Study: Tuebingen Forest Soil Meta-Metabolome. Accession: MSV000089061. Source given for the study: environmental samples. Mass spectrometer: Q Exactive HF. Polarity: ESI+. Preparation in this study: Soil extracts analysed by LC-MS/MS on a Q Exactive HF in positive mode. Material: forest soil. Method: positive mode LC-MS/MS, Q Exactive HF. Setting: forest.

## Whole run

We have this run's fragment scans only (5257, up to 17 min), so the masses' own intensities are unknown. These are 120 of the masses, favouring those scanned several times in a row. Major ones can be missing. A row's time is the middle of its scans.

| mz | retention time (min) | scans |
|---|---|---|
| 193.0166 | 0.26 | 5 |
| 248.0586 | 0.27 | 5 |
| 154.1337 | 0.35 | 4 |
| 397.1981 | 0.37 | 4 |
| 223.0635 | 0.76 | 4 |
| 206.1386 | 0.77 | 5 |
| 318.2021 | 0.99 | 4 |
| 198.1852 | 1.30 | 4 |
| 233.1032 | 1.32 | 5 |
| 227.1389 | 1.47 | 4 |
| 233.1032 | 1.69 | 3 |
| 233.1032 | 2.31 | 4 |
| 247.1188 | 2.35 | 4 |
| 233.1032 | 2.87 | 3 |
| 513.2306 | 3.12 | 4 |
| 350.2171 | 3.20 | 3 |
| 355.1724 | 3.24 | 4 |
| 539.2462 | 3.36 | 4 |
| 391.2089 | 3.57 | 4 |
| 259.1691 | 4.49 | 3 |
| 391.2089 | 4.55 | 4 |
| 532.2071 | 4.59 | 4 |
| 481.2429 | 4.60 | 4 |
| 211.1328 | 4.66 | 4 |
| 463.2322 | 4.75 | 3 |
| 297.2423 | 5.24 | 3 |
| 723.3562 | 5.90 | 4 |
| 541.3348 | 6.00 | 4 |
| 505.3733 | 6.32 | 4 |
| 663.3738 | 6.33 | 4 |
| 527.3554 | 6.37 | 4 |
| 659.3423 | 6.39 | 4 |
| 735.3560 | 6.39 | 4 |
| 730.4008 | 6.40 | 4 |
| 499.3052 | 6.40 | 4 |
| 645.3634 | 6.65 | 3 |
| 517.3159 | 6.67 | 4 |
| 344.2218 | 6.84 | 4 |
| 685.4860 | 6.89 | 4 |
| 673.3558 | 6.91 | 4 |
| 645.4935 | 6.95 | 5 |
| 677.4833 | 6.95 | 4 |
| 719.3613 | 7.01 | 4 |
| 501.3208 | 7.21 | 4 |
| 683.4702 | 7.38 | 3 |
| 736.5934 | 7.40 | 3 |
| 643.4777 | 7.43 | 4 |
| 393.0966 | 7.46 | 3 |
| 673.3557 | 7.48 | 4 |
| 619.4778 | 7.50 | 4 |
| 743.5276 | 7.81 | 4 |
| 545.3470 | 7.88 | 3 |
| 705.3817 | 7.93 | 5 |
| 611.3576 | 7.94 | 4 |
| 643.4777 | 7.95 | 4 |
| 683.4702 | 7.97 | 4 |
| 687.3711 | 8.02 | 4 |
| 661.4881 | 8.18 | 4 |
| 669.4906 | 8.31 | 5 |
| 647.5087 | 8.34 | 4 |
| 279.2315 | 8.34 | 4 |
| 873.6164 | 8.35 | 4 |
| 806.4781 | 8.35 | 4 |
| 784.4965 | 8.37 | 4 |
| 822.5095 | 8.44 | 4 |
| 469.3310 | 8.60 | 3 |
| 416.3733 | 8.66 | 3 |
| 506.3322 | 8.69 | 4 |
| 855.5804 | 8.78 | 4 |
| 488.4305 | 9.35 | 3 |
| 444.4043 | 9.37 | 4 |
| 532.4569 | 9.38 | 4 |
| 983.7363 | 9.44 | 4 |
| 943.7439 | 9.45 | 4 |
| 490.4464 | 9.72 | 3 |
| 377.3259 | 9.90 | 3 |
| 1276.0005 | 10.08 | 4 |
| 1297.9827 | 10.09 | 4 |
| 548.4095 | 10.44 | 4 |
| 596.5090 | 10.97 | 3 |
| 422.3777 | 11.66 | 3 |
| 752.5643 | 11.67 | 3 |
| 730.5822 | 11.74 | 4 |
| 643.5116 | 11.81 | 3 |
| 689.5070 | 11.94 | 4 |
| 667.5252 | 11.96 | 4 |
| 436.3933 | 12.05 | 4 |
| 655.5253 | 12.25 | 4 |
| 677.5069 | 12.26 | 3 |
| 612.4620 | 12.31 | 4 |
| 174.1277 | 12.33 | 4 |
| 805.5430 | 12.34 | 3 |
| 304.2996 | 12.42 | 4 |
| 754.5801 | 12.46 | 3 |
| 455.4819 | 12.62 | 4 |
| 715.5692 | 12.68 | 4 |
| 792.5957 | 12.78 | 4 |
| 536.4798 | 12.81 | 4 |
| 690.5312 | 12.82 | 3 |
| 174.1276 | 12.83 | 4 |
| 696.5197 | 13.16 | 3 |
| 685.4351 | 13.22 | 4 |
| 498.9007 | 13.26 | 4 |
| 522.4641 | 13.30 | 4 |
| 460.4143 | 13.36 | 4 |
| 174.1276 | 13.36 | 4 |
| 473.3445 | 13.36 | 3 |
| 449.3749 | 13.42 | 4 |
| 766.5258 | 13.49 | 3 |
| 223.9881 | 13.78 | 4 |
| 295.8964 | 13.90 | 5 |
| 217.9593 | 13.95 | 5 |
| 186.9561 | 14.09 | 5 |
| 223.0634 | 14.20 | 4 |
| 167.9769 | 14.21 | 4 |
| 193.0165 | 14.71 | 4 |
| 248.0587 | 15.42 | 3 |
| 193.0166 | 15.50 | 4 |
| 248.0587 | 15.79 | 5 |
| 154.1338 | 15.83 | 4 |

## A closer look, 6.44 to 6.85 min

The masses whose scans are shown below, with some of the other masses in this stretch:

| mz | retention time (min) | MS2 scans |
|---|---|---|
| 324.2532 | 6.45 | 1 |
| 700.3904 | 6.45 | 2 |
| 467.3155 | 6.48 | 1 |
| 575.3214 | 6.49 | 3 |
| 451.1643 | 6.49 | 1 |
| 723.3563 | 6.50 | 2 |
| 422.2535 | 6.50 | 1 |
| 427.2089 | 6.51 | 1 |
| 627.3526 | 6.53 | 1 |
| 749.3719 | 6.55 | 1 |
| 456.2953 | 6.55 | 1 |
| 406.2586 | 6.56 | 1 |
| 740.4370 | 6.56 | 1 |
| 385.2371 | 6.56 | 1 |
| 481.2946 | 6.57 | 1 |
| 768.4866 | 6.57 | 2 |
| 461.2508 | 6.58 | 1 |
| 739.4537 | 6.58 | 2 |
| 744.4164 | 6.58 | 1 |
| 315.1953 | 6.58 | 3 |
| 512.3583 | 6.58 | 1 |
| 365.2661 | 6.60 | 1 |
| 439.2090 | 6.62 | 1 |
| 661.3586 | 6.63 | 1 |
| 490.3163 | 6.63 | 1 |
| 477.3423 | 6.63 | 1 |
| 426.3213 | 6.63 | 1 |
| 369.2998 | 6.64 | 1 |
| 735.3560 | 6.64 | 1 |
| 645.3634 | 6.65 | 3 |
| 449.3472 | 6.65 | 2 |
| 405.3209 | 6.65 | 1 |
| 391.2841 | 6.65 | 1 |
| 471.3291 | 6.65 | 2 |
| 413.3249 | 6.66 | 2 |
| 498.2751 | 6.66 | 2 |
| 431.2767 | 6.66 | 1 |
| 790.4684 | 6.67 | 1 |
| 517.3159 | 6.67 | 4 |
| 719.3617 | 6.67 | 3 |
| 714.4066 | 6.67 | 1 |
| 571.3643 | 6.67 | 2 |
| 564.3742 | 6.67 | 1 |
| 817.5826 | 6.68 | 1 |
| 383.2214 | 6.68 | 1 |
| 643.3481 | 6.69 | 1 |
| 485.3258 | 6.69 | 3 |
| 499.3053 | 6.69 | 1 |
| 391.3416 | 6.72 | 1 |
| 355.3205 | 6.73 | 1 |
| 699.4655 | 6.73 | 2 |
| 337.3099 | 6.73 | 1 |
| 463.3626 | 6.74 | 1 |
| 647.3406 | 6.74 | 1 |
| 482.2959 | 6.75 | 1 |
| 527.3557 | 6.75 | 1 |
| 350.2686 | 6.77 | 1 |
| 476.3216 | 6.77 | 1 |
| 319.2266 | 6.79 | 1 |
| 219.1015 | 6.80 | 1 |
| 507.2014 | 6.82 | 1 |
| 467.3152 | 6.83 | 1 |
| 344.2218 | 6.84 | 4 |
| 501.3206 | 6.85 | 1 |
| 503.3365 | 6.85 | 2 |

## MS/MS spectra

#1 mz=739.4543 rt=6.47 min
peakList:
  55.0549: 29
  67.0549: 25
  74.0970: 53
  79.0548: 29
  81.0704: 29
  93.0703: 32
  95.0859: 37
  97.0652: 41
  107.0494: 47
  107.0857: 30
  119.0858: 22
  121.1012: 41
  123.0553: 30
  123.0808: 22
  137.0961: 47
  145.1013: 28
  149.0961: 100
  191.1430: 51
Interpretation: Fragments with one fitting formula: 149.0961 C10H13O+, 137.0961 C9H13O+, 123.0808 C8H11O+, 123.0553 C6H7N2O+, 119.0858 C9H11+, 107.0857 C8H11+, 107.0494 C7H7O+, 97.0652 C6H9O+, 95.0859 C7H11+, 93.0703 C7H9+, 81.0704 C6H9+.

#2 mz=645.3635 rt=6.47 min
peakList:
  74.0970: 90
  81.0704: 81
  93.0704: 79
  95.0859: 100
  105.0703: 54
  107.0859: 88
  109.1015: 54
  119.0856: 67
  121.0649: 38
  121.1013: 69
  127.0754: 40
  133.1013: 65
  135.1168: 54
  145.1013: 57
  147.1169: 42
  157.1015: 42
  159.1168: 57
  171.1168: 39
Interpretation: Fragments with one fitting formula: 171.1168 C13H15+, 157.1015 C12H13+, 127.0754 C7H11O2+, 121.0649 C8H9O+, 119.0856 C9H11+, 109.1015 C8H13+, 107.0859 C8H11+, 105.0703 C8H9+, 95.0859 C7H11+, 93.0704 C7H9+.

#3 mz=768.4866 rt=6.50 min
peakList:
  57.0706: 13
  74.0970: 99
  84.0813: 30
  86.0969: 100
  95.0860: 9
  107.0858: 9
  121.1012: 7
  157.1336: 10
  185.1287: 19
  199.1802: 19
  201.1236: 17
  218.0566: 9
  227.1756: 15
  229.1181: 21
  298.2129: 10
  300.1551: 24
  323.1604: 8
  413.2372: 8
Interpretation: Fragments with one fitting formula: 157.1336 C8H17N2O+, 107.0858 C8H11+, 95.0860 C7H11+, 86.0969 C5H12N+, 84.0813 C5H10N+. Often a marker: 86.0969 (leucine or isoleucine immonium), 84.0813 (lysine or pipecolate immonium); isomers are possible.

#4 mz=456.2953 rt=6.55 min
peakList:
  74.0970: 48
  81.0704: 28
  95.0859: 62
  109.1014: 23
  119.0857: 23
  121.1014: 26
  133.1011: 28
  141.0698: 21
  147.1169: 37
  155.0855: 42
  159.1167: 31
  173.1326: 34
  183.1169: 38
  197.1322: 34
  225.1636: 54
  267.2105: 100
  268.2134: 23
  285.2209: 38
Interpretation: Ion formula probably C24H42NO7+. Estimated probability 0.77.
Assigned peaks: m/z 81.0704 C6H9+; m/z 95.0859 C7H11+; m/z 109.1014 C8H13+; m/z 119.0857 C9H11+; m/z 141.0698 C11H9+; m/z 155.0855 C12H11+; m/z 173.1326 C13H17+; m/z 183.1169 C14H15+; m/z 197.1322 C15H17+; m/z 225.1636 C17H21+

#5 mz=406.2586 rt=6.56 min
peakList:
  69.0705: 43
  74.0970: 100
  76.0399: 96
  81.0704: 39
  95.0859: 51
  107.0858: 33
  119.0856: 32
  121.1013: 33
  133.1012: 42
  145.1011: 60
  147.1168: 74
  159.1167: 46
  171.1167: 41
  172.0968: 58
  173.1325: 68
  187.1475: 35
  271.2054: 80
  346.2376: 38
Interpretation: Likely formula C23H35NO5 ([M+H]+, ion C23H36NO5+). Estimated probability 0.78.
Assigned peaks: m/z 69.0705 C5H9+; m/z 74.0970 C4H12N+; m/z 76.0399 C2H6NO2+; m/z 81.0704 C6H9+; m/z 95.0859 C7H11+; m/z 107.0858 C8H11+; m/z 119.0856 C9H11+; m/z 171.1167 C13H15+; m/z 172.0968 C8H14NO3+; m/z 173.1325 C13H17+; m/z 187.1475 C14H19+; m/z 271.2054 C19H27O+; m/z 346.2376 C21H32NO3+ loss of C2H4O2

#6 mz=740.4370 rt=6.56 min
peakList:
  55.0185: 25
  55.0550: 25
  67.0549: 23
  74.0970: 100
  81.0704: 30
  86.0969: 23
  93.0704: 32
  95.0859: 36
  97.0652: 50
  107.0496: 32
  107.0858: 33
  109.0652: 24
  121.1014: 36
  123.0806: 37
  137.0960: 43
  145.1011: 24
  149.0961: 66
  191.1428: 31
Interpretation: Fragments with one fitting formula: 149.0961 C10H13O+, 137.0960 C9H13O+, 123.0806 C8H11O+, 109.0652 C7H9O+, 107.0858 C8H11+, 107.0496 C7H7O+, 97.0652 C6H9O+, 95.0859 C7H11+, 93.0704 C7H9+, 86.0969 C5H12N+, 81.0704 C6H9+. Often a marker: 86.0969 (leucine or isoleucine immonium); isomers are possible.

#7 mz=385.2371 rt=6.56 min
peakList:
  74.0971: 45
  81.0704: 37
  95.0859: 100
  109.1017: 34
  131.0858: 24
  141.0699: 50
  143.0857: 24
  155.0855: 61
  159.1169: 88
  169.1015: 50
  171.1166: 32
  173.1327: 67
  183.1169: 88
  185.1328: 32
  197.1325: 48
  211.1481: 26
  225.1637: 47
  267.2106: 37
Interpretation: The ion is C24H33O4+. Estimated probability 1.00.
Assigned peaks: m/z 81.0704 C6H9+; m/z 95.0859 C7H11+; m/z 109.1017 C8H13+; m/z 141.0699 C11H9+; m/z 143.0857 C11H11+; m/z 155.0855 C12H11+; m/z 169.1015 C13H13+; m/z 171.1166 C13H15+; m/z 173.1327 C13H17+; m/z 183.1169 C14H15+; m/z 185.1328 C14H17+; m/z 197.1325 C15H17+; m/z 211.1481 C16H19+; m/z 225.1637 C17H21+; m/z 267.2106 C20H27+

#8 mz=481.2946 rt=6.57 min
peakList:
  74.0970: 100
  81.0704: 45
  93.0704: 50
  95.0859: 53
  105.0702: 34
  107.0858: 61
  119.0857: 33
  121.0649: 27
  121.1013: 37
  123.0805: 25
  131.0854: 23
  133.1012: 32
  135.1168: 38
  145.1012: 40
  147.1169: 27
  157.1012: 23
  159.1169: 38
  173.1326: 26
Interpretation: Ion formula probably C30H41O5+. Estimated probability 0.88.
Assigned peaks: m/z 81.0704 C6H9+; m/z 93.0704 C7H9+; m/z 95.0859 C7H11+; m/z 105.0702 C8H9+; m/z 107.0858 C8H11+; m/z 119.0857 C9H11+; m/z 121.0649 C8H9O+; m/z 123.0805 C8H11O+; m/z 157.1012 C12H13+; m/z 173.1326 C13H17+

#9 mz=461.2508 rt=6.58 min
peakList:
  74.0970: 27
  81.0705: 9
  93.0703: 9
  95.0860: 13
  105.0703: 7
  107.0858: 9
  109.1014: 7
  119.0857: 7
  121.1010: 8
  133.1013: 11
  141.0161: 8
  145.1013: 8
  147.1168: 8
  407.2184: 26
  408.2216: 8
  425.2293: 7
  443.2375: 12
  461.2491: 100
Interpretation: Likely formula C24H38O7 ([M+Na]+, ion C24H38NaO7+). Estimated probability 0.95.
Assigned peaks: m/z 81.0705 C6H9+; m/z 93.0703 C7H9+; m/z 95.0860 C7H11+; m/z 105.0703 C8H9+; m/z 107.0858 C8H11+; m/z 109.1014 C8H13+; m/z 119.0857 C9H11+; m/z 141.0161 C4H6NaO4+; m/z 461.2491 C24H38NaO7+ (precursor)

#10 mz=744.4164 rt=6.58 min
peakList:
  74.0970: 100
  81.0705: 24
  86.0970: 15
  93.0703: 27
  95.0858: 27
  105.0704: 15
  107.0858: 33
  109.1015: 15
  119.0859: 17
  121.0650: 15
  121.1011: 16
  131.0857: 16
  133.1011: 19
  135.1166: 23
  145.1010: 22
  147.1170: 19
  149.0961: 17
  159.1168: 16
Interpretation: Ion formula probably C37H62NO14+. Estimated probability 0.58.
Assigned peaks: m/z 81.0705 C6H9+; m/z 93.0703 C7H9+; m/z 95.0858 C7H11+; m/z 105.0704 C8H9+; m/z 107.0858 C8H11+; m/z 109.1015 C8H13+; m/z 119.0859 C9H11+; m/z 121.0650 C8H9O+; m/z 149.0961 C10H13O+

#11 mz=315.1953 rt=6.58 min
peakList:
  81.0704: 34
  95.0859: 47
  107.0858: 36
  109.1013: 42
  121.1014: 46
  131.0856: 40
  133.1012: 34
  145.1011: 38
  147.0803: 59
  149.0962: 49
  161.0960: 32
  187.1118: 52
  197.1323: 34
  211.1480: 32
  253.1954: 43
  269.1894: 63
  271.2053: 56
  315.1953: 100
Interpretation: Tentatively CC(C)c1ccc2c(c1)C(=O)CC1C(C)(C(=O)O)CCCC21C or a related isomer (C20H26O3, [M+H]+). Estimated probability 0.53.
Chance of each structure for C20H26O3 [M+H]+: 13% CC(C)c1ccc2c(c1)C(=O)CC1C(C)(C(=O)O)CCCC21C; 5% CC(C)c1ccc2c(c1)C(=O)CC1C(C)(OC=O)CCCC21C; 5% C=C(CO)c1ccc2c(c1)CCC1C(C)(C(=O)O)CCCC21C; 77% other
Assigned peaks: m/z 81.0704 C6H9+; m/z 95.0859 C7H11+; m/z 107.0858 C8H11+; m/z 109.1013 C8H13+; m/z 147.0803 C10H11O+; m/z 149.0962 C10H13O+; m/z 161.0960 C11H13O+; m/z 187.1118 C13H15O+; m/z 197.1323 C15H17+; m/z 211.1480 C16H19+; m/z 253.1954 C19H25+ loss of CH2O3; m/z 269.1894 C19H25O+ loss of CH2O2; m/z 271.2053 C19H27O+ loss of CO2; m/z 315.1953 C20H27O3+ (precursor)

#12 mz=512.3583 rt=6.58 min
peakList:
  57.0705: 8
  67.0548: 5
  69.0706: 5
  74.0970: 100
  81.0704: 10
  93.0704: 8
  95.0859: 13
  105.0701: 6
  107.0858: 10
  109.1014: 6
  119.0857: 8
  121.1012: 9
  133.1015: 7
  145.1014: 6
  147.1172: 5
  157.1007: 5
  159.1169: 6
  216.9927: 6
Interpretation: Fragments with one fitting formula: 119.0857 C9H11+, 109.1014 C8H13+, 107.0858 C8H11+, 105.0701 C8H9+, 95.0859 C7H11+, 93.0704 C7H9+, 67.0548 C5H7+.

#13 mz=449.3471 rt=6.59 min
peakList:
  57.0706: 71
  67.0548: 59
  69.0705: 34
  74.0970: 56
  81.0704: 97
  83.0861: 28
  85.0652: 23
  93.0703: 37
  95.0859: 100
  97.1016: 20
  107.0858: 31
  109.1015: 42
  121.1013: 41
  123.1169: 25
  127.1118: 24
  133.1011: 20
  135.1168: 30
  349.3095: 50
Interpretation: Fragments with one fitting formula: 127.1118 C8H15O+, 109.1015 C8H13+, 107.0858 C8H11+, 97.1016 C7H13+, 95.0859 C7H11+, 93.0703 C7H9+, 85.0652 C5H9O+, 83.0861 C6H11+, 81.0704 C6H9+.

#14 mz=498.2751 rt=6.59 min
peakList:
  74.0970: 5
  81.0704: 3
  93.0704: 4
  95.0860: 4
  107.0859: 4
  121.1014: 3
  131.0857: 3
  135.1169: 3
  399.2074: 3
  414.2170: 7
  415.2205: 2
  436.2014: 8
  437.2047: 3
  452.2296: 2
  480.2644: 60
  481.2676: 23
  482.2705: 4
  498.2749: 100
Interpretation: Precursor loses H2O to 480.2644. Fragments with one fitting formula: 107.0859 C8H11+, 95.0860 C7H11+, 93.0704 C7H9+.

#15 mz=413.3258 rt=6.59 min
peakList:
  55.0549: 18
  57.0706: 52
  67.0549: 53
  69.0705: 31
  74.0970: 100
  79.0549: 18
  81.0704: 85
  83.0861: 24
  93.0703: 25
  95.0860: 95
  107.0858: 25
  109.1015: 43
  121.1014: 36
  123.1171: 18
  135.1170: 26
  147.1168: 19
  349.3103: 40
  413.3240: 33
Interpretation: Likely formula C24H44O5 ([M+H]+, ion C24H45O5+). Estimated probability 0.79. Likely class: Fatty Acyls.
Assigned peaks: m/z 55.0549 C4H7+; m/z 57.0706 C4H9+; m/z 67.0549 C5H7+; m/z 69.0705 C5H9+; m/z 79.0549 C6H7+; m/z 81.0704 C6H9+; m/z 83.0861 C6H11+; m/z 93.0703 C7H9+; m/z 95.0860 C7H11+; m/z 107.0858 C8H11+; m/z 109.1015 C8H13+; m/z 349.3103 C23H41O2+ loss of CH2O2 + H2O; m/z 413.3240 C24H45O5+ (precursor)

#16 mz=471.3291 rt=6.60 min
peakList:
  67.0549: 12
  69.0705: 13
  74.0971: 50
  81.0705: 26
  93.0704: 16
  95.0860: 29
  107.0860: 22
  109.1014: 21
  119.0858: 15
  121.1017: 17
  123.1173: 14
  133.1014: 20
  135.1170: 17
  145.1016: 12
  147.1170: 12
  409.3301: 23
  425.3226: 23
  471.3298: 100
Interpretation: Fragments with one fitting formula: 119.0858 C9H11+, 109.1014 C8H13+, 107.0860 C8H11+, 95.0860 C7H11+, 93.0704 C7H9+.

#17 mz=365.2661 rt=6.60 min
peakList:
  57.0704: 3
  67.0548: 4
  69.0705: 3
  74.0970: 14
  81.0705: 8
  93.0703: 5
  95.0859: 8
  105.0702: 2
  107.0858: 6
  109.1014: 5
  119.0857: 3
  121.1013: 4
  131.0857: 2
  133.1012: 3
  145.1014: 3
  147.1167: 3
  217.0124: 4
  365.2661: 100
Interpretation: Fragments with one fitting formula: 119.0857 C9H11+, 109.1014 C8H13+, 107.0858 C8H11+, 105.0702 C8H9+, 95.0859 C7H11+, 93.0703 C7H9+.

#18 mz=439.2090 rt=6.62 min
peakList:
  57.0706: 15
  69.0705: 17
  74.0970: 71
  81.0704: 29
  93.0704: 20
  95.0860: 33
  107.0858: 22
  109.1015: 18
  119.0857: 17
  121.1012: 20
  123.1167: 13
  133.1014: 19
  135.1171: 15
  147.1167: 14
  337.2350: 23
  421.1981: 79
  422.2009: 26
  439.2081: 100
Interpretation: Likely formula C24H32O6 ([M+Na]+, ion C24H32NaO6+). Estimated probability 1.00.
Chance of each structure for C24H32O6 [M+Na]+: 16% Arenobufagin, CC12CCC(O)CC1CCC1C2C(O)C(=O)C2(C)C(c3ccc(=O)oc3)CCC12O; 10% Hellebrigenin, CC12CCC3C(CCC4(O)CC(O)CCC34C=O)C1(O)CCC2c1ccc(=O)oc1; 7% Desacetylcinobufotalin, CC12CCC(O)CC1(O)CCC1C2CCC2(C)C(c3ccc(=O)oc3)C(O)C3OC132; 4% CC12CCC(O)CC1CCC1C2CCC2(C)C(c3coc(=O)cc3O)C(O)C3OC132; 63% other
Assigned peaks: m/z 57.0706 C4H9+; m/z 69.0705 C5H9+; m/z 81.0704 C6H9+; m/z 93.0704 C7H9+; m/z 95.0860 C7H11+; m/z 107.0858 C8H11+; m/z 109.1015 C8H13+; m/z 119.0857 C9H11+; m/z 421.1981 C24H30NaO5+ loss of H2O; m/z 439.2081 C24H32NaO6+ (precursor)

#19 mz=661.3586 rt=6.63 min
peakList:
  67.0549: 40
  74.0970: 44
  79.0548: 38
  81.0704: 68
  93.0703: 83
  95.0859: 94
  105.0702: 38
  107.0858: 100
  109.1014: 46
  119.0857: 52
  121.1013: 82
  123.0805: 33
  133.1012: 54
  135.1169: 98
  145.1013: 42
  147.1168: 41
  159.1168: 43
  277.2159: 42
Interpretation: Fragments with one fitting formula: 123.0805 C8H11O+, 119.0857 C9H11+, 109.1014 C8H13+, 107.0858 C8H11+, 105.0702 C8H9+, 95.0859 C7H11+, 93.0703 C7H9+.

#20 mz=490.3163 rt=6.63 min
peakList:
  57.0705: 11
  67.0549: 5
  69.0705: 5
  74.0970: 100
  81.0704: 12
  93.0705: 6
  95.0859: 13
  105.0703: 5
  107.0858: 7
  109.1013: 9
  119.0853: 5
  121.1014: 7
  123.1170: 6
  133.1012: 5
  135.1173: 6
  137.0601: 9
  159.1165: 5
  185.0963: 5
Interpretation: Ion formula probably C28H44NO6+. Estimated probability 0.81.
Assigned peaks: m/z 57.0705 C4H9+; m/z 67.0549 C5H7+; m/z 69.0705 C5H9+; m/z 81.0704 C6H9+; m/z 93.0705 C7H9+; m/z 95.0859 C7H11+; m/z 105.0703 C8H9+; m/z 107.0858 C8H11+; m/z 109.1013 C8H13+; m/z 119.0853 C9H11+; m/z 137.0601 C8H9O2+; m/z 185.0963 C13H13O+

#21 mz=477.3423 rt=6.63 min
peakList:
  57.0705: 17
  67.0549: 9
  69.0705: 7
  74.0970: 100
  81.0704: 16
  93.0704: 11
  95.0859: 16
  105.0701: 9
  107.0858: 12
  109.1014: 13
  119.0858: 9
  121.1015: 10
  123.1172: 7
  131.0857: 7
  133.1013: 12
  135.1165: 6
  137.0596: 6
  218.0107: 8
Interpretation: Fragments with one fitting formula: 119.0858 C9H11+, 109.1014 C8H13+, 107.0858 C8H11+, 105.0701 C8H9+, 95.0859 C7H11+, 93.0704 C7H9+, 81.0704 C6H9+.

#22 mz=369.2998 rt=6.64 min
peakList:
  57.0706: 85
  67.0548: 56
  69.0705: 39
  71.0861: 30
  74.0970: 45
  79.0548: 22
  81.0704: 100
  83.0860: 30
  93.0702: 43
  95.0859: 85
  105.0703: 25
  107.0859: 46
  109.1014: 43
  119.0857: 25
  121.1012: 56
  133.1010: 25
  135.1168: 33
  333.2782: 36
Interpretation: The ion is C22H41O4+. Estimated probability 0.99.
Assigned peaks: m/z 57.0706 C4H9+; m/z 67.0548 C5H7+; m/z 69.0705 C5H9+; m/z 71.0861 C5H11+; m/z 79.0548 C6H7+; m/z 81.0704 C6H9+; m/z 83.0860 C6H11+; m/z 93.0702 C7H9+; m/z 95.0859 C7H11+; m/z 105.0703 C8H9+; m/z 107.0859 C8H11+; m/z 109.1014 C8H13+; m/z 119.0857 C9H11+; m/z 333.2782 C22H37O2+ loss of 2 H2O

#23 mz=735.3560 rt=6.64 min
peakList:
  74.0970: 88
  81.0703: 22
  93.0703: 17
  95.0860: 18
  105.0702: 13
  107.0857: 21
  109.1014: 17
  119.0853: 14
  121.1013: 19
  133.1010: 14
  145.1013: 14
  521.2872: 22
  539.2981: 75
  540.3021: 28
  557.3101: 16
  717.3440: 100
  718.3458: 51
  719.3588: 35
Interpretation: Likely formula C36H56O14 ([M+Na]+, ion C36H56NaO14+). Estimated probability 0.92.
Assigned peaks: m/z 81.0703 C6H9+; m/z 93.0703 C7H9+; m/z 95.0860 C7H11+; m/z 105.0702 C8H9+; m/z 107.0857 C8H11+; m/z 109.1014 C8H13+; m/z 119.0853 C9H11+; m/z 521.2872 C30H42NaO6+; m/z 539.2981 C30H44NaO7+

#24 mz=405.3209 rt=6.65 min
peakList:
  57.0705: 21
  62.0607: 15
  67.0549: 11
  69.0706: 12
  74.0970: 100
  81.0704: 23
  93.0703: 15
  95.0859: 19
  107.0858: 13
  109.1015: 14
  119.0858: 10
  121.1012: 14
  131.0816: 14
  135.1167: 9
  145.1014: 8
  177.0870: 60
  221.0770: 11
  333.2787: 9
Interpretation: The ion is C22H45O6+. This scan alone may not settle the call. Some main peaks are unassigned, so the spectrum may be mixed.

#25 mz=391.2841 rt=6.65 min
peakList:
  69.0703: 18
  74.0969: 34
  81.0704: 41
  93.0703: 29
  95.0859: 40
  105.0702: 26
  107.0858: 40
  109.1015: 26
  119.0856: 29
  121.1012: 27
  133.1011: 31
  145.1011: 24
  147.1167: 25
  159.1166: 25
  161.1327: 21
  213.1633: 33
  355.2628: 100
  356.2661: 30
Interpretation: The ion is C24H39O4+. Estimated probability 1.00. Likely class: Steroids and steroid derivatives.
Assigned peaks: m/z 69.0703 C5H9+; m/z 81.0704 C6H9+; m/z 93.0703 C7H9+; m/z 95.0859 C7H11+; m/z 105.0702 C8H9+; m/z 107.0858 C8H11+; m/z 109.1015 C8H13+; m/z 119.0856 C9H11+; m/z 161.1327 C12H17+; m/z 213.1633 C16H21+; m/z 355.2628 C24H35O2+ loss of 2 H2O

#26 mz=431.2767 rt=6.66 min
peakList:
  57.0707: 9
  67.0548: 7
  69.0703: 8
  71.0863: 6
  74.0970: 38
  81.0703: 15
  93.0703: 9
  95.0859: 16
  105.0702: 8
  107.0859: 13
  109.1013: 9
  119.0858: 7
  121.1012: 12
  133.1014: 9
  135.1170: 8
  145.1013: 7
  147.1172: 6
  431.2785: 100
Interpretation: Likely formula C24H40O5 ([M+Na]+, ion C24H40NaO5+). Estimated probability 0.88.
Assigned peaks: m/z 57.0707 C4H9+; m/z 67.0548 C5H7+; m/z 69.0703 C5H9+; m/z 71.0863 C5H11+; m/z 81.0703 C6H9+; m/z 93.0703 C7H9+; m/z 95.0859 C7H11+; m/z 105.0702 C8H9+; m/z 107.0859 C8H11+; m/z 109.1013 C8H13+; m/z 119.0858 C9H11+; m/z 431.2785 C24H40NaO5+ (precursor)

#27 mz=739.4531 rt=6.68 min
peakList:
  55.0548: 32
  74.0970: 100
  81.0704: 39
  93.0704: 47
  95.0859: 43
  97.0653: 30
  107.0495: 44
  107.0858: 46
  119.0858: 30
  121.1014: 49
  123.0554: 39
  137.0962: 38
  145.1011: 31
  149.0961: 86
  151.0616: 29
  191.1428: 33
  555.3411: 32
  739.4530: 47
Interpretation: Fragments with one fitting formula: 151.0616 C6H7N4O+, 149.0961 C10H13O+, 137.0962 C9H13O+, 123.0554 C6H7N2O+, 119.0858 C9H11+, 107.0858 C8H11+, 107.0495 C7H7O+, 97.0653 C6H9O+, 95.0859 C7H11+, 93.0704 C7H9+, 81.0704 C6H9+.

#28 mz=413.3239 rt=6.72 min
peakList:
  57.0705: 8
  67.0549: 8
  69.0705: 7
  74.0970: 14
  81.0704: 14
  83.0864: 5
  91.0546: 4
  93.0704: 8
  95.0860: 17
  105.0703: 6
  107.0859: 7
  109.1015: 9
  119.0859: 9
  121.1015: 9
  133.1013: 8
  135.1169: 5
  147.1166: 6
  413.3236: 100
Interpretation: Fragments with one fitting formula: 119.0859 C9H11+, 109.1015 C8H13+, 107.0859 C8H11+, 105.0703 C8H9+, 95.0860 C7H11+, 93.0704 C7H9+, 91.0546 C7H7+, 81.0704 C6H9+. Often a marker: 91.0546 (benzyl or tropylium); isomers are possible.

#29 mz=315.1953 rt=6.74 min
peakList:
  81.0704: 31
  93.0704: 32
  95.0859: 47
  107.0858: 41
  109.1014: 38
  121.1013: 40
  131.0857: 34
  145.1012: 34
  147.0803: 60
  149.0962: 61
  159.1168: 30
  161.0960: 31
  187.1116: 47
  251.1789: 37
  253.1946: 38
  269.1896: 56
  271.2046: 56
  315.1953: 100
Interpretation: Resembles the [M+H-H2O]+ spectrum of 7-hydroxy-1,4a-dimethyl-9-oxo-7-propan-2-yl-2,3,4,4b,5,6,10,10a-octahydrophenanthrene-1-carboxylic acid (CC(C)C1(O)C=C2C(=O)CC3C(C)(C(=O)O)CCCC3(C)C2CC1, m/z 317.2111); the precursor differs by -H2. 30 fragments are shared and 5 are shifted. Ion formula C20H27O3+. The link is tentative.
Assigned peaks: m/z 81.0704 C6H9+; m/z 93.0704 C7H9+; m/z 95.0859 C7H11+; m/z 107.0858 C8H11+; m/z 109.1014 C8H13+; m/z 147.0803 C10H11O+; m/z 149.0962 C10H13O+; m/z 161.0960 C11H13O+; m/z 187.1116 C13H15O+; m/z 251.1789 C19H23+ loss of CH2O2 + H2O; m/z 253.1946 C19H25+ loss of CH2O3; m/z 269.1896 C19H25O+ loss of CH2O2; m/z 315.1953 C20H27O3+ (precursor)

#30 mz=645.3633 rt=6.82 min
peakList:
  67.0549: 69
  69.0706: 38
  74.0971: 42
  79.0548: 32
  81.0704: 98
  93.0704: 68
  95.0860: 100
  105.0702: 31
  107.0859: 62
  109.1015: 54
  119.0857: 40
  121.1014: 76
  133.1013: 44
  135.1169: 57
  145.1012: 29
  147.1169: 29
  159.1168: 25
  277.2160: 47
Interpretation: Fragments with one fitting formula: 119.0857 C9H11+, 109.1015 C8H13+, 107.0859 C8H11+, 105.0702 C8H9+, 95.0860 C7H11+, 93.0704 C7H9+.

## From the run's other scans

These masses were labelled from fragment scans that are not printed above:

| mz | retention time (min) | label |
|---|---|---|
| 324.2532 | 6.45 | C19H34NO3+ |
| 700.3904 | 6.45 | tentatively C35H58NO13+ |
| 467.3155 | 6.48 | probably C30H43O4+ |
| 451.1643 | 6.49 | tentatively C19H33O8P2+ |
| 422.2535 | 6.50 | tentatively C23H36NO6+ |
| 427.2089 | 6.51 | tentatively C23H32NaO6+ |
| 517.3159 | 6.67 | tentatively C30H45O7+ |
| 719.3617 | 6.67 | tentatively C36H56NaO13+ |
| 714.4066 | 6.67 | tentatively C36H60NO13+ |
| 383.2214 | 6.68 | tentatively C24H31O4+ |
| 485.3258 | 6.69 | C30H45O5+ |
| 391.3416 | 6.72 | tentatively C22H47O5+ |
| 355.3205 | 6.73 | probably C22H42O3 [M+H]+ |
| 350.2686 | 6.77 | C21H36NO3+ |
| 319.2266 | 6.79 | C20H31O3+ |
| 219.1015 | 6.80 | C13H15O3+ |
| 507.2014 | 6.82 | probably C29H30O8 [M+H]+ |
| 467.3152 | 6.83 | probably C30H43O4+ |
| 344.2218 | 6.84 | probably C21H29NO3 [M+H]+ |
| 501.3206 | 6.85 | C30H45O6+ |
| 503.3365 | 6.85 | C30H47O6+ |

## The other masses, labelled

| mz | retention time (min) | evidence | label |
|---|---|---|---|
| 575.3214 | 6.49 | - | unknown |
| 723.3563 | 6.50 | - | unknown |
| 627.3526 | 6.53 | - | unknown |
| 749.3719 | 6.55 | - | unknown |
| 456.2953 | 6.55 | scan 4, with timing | probably [M+NH4]+ of the molecule that gives 461.2508 (C24H38O7) |
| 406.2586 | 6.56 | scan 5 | probably C23H35NO5 [M+H]+ |
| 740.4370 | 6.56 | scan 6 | unknown |
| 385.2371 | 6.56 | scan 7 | C24H33O4+ |
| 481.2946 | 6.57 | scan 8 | tentatively C30H41O5+ |
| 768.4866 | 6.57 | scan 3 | unknown |
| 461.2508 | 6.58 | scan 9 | probably C24H38O7 [M+Na]+ |
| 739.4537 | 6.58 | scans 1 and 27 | unknown |
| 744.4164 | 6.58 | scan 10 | tentatively C37H62NO14+ |
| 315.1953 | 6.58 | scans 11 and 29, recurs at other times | tentatively CC(C)c1ccc2c(c1)C(=O)CC1C(C)(C(=O)O)CCCC21C or an isomer, C20H26O3 [M+H]+ (perhaps background, or a peak's tail) |
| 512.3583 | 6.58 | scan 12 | unknown |
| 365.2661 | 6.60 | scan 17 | unknown |
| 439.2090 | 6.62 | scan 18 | probably C24H32O6 [M+Na]+ |
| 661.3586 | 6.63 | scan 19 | unknown |
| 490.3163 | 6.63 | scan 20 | tentatively C28H44NO6+ |
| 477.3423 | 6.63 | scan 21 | unknown |
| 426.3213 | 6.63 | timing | probably [M+NH4]+ of the molecule that gives 431.2767 (C24H40O5) |
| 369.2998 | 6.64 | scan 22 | C22H41O4+ |
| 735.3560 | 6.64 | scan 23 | probably C36H56O14 [M+Na]+ |
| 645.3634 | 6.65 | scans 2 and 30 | unknown |
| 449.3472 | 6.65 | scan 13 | unknown |
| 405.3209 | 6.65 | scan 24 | probably C22H45O6+ (the spectrum may be mixed) |
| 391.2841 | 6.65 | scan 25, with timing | probably [M+H-H2O]+ of the molecule that gives 431.2767 (C24H40O5) |
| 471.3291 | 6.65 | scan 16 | unknown |
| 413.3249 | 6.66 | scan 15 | probably C24H44O5 [M+H]+ |
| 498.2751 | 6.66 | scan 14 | unknown |
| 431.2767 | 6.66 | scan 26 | probably C24H40O5 [M+Na]+ |
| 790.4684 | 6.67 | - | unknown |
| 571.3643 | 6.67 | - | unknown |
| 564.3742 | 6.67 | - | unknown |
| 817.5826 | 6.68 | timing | probably [2M+H]+ of the molecule that gives 431.2767 (C24H40O5) |
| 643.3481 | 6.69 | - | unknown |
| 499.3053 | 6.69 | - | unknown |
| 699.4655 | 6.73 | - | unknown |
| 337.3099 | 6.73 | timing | probably [M+H-H2O]+ of the molecule that gives 355.3205 (C22H42O3) |
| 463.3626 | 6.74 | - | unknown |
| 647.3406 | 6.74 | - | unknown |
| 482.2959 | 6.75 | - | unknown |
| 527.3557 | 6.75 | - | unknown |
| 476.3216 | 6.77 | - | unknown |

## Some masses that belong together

- At 6.58 min, 2 masses probably come from one molecule, C24H38O7: 461.2508 [M+Na]+ and 456.2953 [M+NH4]+.
- At 6.66 min, 4 masses probably come from one molecule, C24H40O5: 431.2767 [M+Na]+, 426.3213 [M+NH4]+, 391.2841 [M+H-H2O]+ and 817.5826 [2M+H]+.
- At 6.73 min, 2 masses probably come from one molecule, C22H42O3: 355.3205 [M+H]+ and 337.3099 [M+H-H2O]+.